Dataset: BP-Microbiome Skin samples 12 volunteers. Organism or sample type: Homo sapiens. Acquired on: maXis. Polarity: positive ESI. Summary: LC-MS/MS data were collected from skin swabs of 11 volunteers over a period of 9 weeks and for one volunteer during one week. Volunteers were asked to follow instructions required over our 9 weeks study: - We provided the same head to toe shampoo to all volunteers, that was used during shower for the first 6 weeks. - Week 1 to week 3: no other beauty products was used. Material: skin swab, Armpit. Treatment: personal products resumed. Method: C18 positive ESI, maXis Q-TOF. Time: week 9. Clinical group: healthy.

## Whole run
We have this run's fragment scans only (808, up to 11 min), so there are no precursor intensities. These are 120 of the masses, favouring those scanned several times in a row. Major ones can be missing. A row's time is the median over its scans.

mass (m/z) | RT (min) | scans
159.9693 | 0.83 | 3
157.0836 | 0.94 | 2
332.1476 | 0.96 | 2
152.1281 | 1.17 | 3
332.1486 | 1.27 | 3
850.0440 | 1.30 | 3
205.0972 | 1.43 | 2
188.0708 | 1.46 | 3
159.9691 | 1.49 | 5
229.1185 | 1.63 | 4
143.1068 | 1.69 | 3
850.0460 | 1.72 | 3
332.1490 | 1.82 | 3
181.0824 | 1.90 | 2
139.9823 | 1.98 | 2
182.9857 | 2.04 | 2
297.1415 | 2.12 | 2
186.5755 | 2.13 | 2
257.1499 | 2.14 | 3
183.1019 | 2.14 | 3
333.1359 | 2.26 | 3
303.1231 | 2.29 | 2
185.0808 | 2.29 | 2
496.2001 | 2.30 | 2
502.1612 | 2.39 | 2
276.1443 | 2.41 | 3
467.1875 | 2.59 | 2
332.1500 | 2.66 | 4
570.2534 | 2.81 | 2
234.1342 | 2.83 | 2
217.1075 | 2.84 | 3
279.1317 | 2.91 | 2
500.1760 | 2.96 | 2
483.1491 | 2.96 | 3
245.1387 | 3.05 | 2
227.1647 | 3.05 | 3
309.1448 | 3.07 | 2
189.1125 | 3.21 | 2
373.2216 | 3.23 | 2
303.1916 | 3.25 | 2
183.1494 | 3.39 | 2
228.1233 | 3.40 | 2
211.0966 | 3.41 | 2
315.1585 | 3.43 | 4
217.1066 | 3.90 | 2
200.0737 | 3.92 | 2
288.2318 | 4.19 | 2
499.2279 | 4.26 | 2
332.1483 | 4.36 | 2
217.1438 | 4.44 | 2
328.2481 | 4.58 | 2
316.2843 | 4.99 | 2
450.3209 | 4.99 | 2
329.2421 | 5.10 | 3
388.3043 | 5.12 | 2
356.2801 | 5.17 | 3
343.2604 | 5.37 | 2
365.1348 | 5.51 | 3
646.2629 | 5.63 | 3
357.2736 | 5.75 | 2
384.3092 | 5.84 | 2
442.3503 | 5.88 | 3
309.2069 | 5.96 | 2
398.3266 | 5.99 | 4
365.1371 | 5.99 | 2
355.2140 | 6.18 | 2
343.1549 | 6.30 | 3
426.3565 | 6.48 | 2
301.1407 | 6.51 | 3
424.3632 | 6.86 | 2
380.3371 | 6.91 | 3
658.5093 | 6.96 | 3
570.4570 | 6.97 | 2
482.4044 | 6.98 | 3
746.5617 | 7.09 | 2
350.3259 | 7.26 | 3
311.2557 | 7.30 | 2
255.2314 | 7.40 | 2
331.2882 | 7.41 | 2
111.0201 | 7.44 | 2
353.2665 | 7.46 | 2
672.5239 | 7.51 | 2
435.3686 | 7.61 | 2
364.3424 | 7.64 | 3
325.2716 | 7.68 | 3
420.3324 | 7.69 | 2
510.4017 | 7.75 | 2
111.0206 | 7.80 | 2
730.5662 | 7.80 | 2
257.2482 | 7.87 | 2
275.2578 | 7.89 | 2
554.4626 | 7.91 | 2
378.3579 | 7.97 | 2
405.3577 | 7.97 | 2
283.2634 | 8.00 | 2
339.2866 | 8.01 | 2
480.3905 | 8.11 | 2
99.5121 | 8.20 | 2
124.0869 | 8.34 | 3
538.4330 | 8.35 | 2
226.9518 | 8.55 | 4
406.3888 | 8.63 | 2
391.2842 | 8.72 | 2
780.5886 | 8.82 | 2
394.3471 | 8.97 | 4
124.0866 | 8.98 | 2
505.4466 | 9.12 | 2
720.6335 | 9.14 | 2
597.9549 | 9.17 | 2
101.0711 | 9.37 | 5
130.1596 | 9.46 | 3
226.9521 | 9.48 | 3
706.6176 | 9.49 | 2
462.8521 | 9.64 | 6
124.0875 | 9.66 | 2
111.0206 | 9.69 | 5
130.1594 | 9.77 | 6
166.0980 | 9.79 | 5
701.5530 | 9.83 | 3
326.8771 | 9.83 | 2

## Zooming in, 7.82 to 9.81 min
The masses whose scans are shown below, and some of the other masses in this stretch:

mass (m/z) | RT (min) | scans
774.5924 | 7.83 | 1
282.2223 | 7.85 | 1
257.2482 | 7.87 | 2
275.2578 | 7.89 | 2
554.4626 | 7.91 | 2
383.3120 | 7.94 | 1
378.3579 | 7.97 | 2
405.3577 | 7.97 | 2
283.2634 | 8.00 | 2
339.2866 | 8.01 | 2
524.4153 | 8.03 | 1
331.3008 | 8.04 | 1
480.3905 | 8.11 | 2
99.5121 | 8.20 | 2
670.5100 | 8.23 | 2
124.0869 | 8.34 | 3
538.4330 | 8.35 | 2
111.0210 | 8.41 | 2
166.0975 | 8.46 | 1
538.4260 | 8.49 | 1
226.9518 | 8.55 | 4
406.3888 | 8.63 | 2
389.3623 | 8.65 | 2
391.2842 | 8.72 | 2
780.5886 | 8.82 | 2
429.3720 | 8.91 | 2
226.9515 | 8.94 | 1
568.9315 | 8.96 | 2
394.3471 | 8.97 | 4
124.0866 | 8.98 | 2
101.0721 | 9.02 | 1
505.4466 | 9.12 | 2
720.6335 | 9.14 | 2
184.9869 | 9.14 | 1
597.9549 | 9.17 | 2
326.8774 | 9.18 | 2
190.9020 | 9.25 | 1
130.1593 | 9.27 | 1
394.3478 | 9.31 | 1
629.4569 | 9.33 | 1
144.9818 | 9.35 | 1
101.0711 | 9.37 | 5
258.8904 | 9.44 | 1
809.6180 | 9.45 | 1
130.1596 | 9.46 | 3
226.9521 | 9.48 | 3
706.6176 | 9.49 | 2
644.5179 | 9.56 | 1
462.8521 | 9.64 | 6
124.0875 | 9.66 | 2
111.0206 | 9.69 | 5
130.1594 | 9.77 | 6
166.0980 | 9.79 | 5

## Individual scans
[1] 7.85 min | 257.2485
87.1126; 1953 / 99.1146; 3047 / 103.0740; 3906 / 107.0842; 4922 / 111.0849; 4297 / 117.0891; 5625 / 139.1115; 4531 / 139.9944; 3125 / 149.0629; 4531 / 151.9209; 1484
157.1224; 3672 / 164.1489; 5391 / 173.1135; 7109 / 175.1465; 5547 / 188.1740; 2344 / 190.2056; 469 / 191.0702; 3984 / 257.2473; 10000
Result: Ion formula C16H33O2+; adduct and structure open. This scan alone may not settle the call. Much of the strong signal is not assigned to this ion.

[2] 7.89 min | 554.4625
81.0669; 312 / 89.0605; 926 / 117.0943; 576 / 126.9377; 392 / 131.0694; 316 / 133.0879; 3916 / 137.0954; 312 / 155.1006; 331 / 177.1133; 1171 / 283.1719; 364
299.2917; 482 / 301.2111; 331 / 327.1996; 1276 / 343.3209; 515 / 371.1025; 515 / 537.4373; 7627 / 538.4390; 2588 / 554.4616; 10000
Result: Assigned ions: 537.4373 C29H61O8+, 327.1996 C14H31O8+, 299.2917 C19H39O2+, 131.0694 C6H11O3+. Ion formula C29H64NO8+; adduct and structure open. Confidence 0.99. Likely class: Organooxygen compounds.

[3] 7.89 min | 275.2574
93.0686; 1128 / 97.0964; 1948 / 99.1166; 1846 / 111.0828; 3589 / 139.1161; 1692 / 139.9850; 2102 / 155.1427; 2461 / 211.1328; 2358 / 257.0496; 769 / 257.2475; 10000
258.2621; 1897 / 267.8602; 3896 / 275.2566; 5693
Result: Ion formula probably C16H35O3+. This scan alone may not settle the call. Much of the strong signal is not assigned to this ion.

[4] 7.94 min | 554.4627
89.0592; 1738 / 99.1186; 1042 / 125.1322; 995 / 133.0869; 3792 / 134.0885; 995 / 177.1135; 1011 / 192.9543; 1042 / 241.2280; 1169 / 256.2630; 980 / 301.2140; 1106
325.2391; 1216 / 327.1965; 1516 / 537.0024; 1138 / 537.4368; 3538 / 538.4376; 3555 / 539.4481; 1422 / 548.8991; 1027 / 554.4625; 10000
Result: Ion formula C29H64NO8+; adduct and structure open. This scan alone may not settle the call.

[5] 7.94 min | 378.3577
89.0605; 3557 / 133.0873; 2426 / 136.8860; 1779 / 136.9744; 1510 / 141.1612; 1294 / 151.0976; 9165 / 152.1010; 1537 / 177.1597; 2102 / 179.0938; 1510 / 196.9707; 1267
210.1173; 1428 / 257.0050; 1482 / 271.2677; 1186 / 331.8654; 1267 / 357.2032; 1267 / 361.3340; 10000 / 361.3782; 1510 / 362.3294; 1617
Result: C21H48NO4+; most likely C21H44O4 as [M+NH4]+. No structure assigned. This scan alone may not settle the call. Confidence 0.70.
Structure candidates for C21H44O4 [M+NH4]+, most likely first: 2-[2-(2-pentadecoxyethoxy)ethoxy]ethanol, CCCCCCCCCCCCCCCOCCOCCOCCO 0.30 | none of these 0.70

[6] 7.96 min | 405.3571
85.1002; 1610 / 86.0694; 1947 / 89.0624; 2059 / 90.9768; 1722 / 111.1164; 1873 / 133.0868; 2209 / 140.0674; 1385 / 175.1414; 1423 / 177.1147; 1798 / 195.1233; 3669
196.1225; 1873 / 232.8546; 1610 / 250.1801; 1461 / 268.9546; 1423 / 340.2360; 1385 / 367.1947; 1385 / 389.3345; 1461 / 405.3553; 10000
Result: Assigned ions: 195.1233 C8H19O5+, 111.1164 C8H15+, 85.1002 C6H13+. Ion formula probably C23H49O5+. Much of the strong signal is not assigned to this ion.

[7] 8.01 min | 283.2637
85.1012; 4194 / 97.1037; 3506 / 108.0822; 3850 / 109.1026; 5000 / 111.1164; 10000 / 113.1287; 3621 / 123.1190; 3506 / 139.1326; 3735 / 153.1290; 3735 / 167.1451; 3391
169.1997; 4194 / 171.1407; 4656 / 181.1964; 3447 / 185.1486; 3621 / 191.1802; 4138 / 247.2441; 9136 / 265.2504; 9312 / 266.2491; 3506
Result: Peaks explained: 265.2504 C18H33O+, 111.1164 C8H15+. Ion formula C18H35O2+; adduct and structure open. Much of the strong signal is not assigned to this ion.

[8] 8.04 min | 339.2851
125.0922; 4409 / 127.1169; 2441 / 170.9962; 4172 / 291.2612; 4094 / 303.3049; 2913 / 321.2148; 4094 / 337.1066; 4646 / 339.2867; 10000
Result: Ion formula probably C19H40NaO3+. This ion alone may not settle the call.

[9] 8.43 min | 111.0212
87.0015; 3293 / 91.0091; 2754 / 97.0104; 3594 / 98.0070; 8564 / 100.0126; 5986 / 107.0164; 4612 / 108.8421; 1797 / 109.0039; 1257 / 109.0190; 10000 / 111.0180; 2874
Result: Ion formula probably C2H8O3P+. This scan alone may not settle the call. Much of the strong signal is not assigned to this ion.

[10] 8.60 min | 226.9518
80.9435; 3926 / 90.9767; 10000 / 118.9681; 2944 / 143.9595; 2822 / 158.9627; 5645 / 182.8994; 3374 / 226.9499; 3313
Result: Reads as salt cluster ion. Confidence 0.80.

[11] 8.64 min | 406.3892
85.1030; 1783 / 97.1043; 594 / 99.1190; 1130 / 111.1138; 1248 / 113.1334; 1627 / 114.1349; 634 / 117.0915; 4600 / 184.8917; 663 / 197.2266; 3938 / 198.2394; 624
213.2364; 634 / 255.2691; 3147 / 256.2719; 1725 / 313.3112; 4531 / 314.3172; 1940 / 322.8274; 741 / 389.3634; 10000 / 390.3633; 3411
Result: Peaks explained: 389.3634 C23H49O4+, 313.3112 C20H41O2+, 197.2266 C14H29+, 117.0915 C6H13O2+, 113.1334 C8H17+. C23H52NO4+; most likely C23H48O4 as [M+NH4]+. No structure assigned. Confidence 0.83.
Structure candidates for C23H48O4 [M+NH4]+, most likely first: CCCCCCCCCCCCCCOCC(C)OCC(C)OCC(C)O 0.34 | 2-[2-(2-tetradecoxypropoxy)propoxy]propan-1-ol, CCCCCCCCCCCCCCOC(C)COC(C)COC(C)CO 0.06 | none of these 0.60

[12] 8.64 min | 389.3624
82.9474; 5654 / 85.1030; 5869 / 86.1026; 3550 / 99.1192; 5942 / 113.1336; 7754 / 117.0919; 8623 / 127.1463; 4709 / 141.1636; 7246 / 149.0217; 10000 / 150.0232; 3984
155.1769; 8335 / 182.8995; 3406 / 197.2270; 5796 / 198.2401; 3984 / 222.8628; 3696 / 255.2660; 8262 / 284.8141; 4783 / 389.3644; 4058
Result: Comes out with scan 11, and together they fit one molecule, C23H48O4, as [M+NH4]+ there and [M+H]+ here. So this ion is probably C23H49O4+.

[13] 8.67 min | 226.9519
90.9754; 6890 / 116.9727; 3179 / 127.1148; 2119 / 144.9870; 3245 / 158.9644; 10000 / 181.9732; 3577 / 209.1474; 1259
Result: Reads as salt cluster ion. This scan alone may not settle the call. Confidence 0.78.

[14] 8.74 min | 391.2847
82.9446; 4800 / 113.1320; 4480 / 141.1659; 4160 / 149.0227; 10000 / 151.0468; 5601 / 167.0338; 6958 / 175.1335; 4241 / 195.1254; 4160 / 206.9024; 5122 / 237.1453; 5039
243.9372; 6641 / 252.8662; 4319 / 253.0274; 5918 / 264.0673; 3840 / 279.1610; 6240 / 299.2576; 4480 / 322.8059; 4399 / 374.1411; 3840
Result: Fragments: 167.0338 C8H7O4+, 149.0227 C8H5O3+. Ion formula probably C24H39O4+. Much of the strong signal is not assigned to this ion.

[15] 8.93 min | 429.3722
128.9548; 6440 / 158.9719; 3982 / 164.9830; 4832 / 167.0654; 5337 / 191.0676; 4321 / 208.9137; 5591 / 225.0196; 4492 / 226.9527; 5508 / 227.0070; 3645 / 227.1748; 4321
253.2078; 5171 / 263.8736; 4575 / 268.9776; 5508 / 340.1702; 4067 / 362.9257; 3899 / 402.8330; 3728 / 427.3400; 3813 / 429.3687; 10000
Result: Ion formula C29H49O2+; adduct and structure open. This scan alone may not settle the call. Much of the strong signal is not assigned to this ion.

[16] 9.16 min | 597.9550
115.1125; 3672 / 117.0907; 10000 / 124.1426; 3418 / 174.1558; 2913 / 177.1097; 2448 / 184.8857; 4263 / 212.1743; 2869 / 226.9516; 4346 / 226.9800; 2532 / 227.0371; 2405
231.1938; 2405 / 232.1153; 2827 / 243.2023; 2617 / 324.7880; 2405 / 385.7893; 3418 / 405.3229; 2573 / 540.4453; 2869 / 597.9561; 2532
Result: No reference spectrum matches. No confident formula. Fragments with one fitting formula: 115.1125 C7H15O+.

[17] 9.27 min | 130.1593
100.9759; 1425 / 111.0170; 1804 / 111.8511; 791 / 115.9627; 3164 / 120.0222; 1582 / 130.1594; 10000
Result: Ion formula probably C8H20N+.

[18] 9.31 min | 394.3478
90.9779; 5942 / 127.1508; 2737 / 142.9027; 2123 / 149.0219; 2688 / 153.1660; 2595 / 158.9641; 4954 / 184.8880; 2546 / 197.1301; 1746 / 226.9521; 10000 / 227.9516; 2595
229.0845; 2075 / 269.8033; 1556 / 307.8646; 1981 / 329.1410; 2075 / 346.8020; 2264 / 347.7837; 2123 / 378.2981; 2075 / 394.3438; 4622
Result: Ion formula C28H44N+; adduct and structure open. This scan alone may not settle the call. Much of the strong signal is not assigned to this ion.

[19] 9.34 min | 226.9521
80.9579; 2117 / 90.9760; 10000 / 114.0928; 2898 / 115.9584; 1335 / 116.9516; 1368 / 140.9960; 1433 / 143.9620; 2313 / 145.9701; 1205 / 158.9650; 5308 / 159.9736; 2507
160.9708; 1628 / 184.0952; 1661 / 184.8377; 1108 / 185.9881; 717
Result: Reads as salt cluster ion. This scan alone may not settle the call. Confidence 0.95.

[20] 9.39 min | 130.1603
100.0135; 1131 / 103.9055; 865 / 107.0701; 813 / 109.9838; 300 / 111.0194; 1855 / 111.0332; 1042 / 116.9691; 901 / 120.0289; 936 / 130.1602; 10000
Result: Ion formula C8H20N+; adduct and structure open. This scan alone may not settle the call.

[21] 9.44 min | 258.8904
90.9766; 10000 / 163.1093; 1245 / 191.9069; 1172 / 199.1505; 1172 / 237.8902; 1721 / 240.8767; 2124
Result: Reads as inorganic or metal-containing ion. This scan alone may not settle the call. Confidence 0.78.

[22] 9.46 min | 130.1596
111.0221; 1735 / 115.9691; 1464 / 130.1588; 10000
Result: Ion formula probably C8H20N+. This scan alone may not settle the call.

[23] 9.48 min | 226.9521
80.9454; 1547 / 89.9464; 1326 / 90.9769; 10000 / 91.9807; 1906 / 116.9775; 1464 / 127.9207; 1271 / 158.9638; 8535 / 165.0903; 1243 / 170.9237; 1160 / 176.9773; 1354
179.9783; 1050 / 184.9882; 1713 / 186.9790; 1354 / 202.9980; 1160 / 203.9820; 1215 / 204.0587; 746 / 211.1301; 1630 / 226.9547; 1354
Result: Reads as salt cluster ion. This scan alone may not settle the call. Confidence 0.95.

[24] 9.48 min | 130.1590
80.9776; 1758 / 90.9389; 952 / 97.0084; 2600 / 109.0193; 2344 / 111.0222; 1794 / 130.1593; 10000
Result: Ion formula probably C8H20N+.

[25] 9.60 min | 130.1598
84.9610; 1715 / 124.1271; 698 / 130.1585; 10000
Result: Ion formula probably C8H20N+. This scan alone may not settle the call.

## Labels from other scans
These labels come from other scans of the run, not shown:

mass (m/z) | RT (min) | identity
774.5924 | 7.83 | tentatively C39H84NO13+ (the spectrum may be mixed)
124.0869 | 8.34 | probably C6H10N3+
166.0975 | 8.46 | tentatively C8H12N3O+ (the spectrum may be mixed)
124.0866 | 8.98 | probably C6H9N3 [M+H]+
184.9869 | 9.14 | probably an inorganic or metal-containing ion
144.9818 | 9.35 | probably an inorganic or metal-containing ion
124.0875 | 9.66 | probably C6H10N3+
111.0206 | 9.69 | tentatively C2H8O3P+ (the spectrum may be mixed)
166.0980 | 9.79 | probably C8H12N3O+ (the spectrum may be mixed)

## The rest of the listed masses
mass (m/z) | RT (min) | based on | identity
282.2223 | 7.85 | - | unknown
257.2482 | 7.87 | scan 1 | probably C16H33O2+ (the spectrum may be mixed)
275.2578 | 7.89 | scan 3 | tentatively C16H35O3+ (the spectrum may be mixed)
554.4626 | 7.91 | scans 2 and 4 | C29H64NO8+
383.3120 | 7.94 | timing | probably [M+Na]+ of the molecule that gives 378.3579 (C21H44O4)
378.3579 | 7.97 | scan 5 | probably C21H44O4 [M+NH4]+
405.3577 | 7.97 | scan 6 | tentatively C23H49O5+ (the spectrum may be mixed)
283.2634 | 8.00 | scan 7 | probably C18H35O2+ (the spectrum may be mixed)
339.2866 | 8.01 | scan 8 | tentatively C19H40NaO3+
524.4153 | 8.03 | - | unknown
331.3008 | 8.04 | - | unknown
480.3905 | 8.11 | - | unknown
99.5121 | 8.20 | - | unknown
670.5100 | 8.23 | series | likely an ethoxylated polymer, one of a series 44.026 Da apart in neutral mass
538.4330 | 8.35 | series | likely an ethoxylated polymer, one of a series 44.026 Da apart in neutral mass
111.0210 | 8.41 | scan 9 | tentatively C2H8O3P+ (the spectrum may be mixed)
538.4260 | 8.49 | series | likely an ethoxylated polymer, one of a series 44.026 Da apart in neutral mass
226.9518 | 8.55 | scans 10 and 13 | probably a salt cluster ion
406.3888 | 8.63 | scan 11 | probably C23H48O4 [M+NH4]+
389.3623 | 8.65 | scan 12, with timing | probably [M+H]+ of the molecule that gives 406.3888 (C23H48O4)
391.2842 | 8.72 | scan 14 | tentatively C24H39O4+ (the spectrum may be mixed)
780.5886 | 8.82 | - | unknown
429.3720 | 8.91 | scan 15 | probably C29H49O2+ (the spectrum may be mixed)
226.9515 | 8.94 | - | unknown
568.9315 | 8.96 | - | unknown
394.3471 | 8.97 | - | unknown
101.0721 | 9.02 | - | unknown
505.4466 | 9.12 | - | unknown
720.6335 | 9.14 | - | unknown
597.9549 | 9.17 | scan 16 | unknown
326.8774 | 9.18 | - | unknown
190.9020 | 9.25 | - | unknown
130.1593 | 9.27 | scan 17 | tentatively C8H20N+
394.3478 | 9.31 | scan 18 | probably C28H44N+ (the spectrum may be mixed)
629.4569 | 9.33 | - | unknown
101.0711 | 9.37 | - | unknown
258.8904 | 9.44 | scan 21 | probably an inorganic or metal-containing ion
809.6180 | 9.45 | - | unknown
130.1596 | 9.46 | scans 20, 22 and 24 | probably C8H20N+
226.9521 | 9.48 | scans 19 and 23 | probably a salt cluster ion
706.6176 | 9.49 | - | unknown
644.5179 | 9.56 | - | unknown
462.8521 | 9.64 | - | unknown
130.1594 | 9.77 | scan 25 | tentatively C8H20N+

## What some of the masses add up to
- At 7.97 min, 2 masses probably come from one molecule, C21H44O4: 378.3579 [M+NH4]+ and 383.3120 [M+Na]+.
- At 8.63 min, 2 masses probably come from one molecule, C23H48O4: 406.3888 [M+NH4]+ and 389.3623 [M+H]+.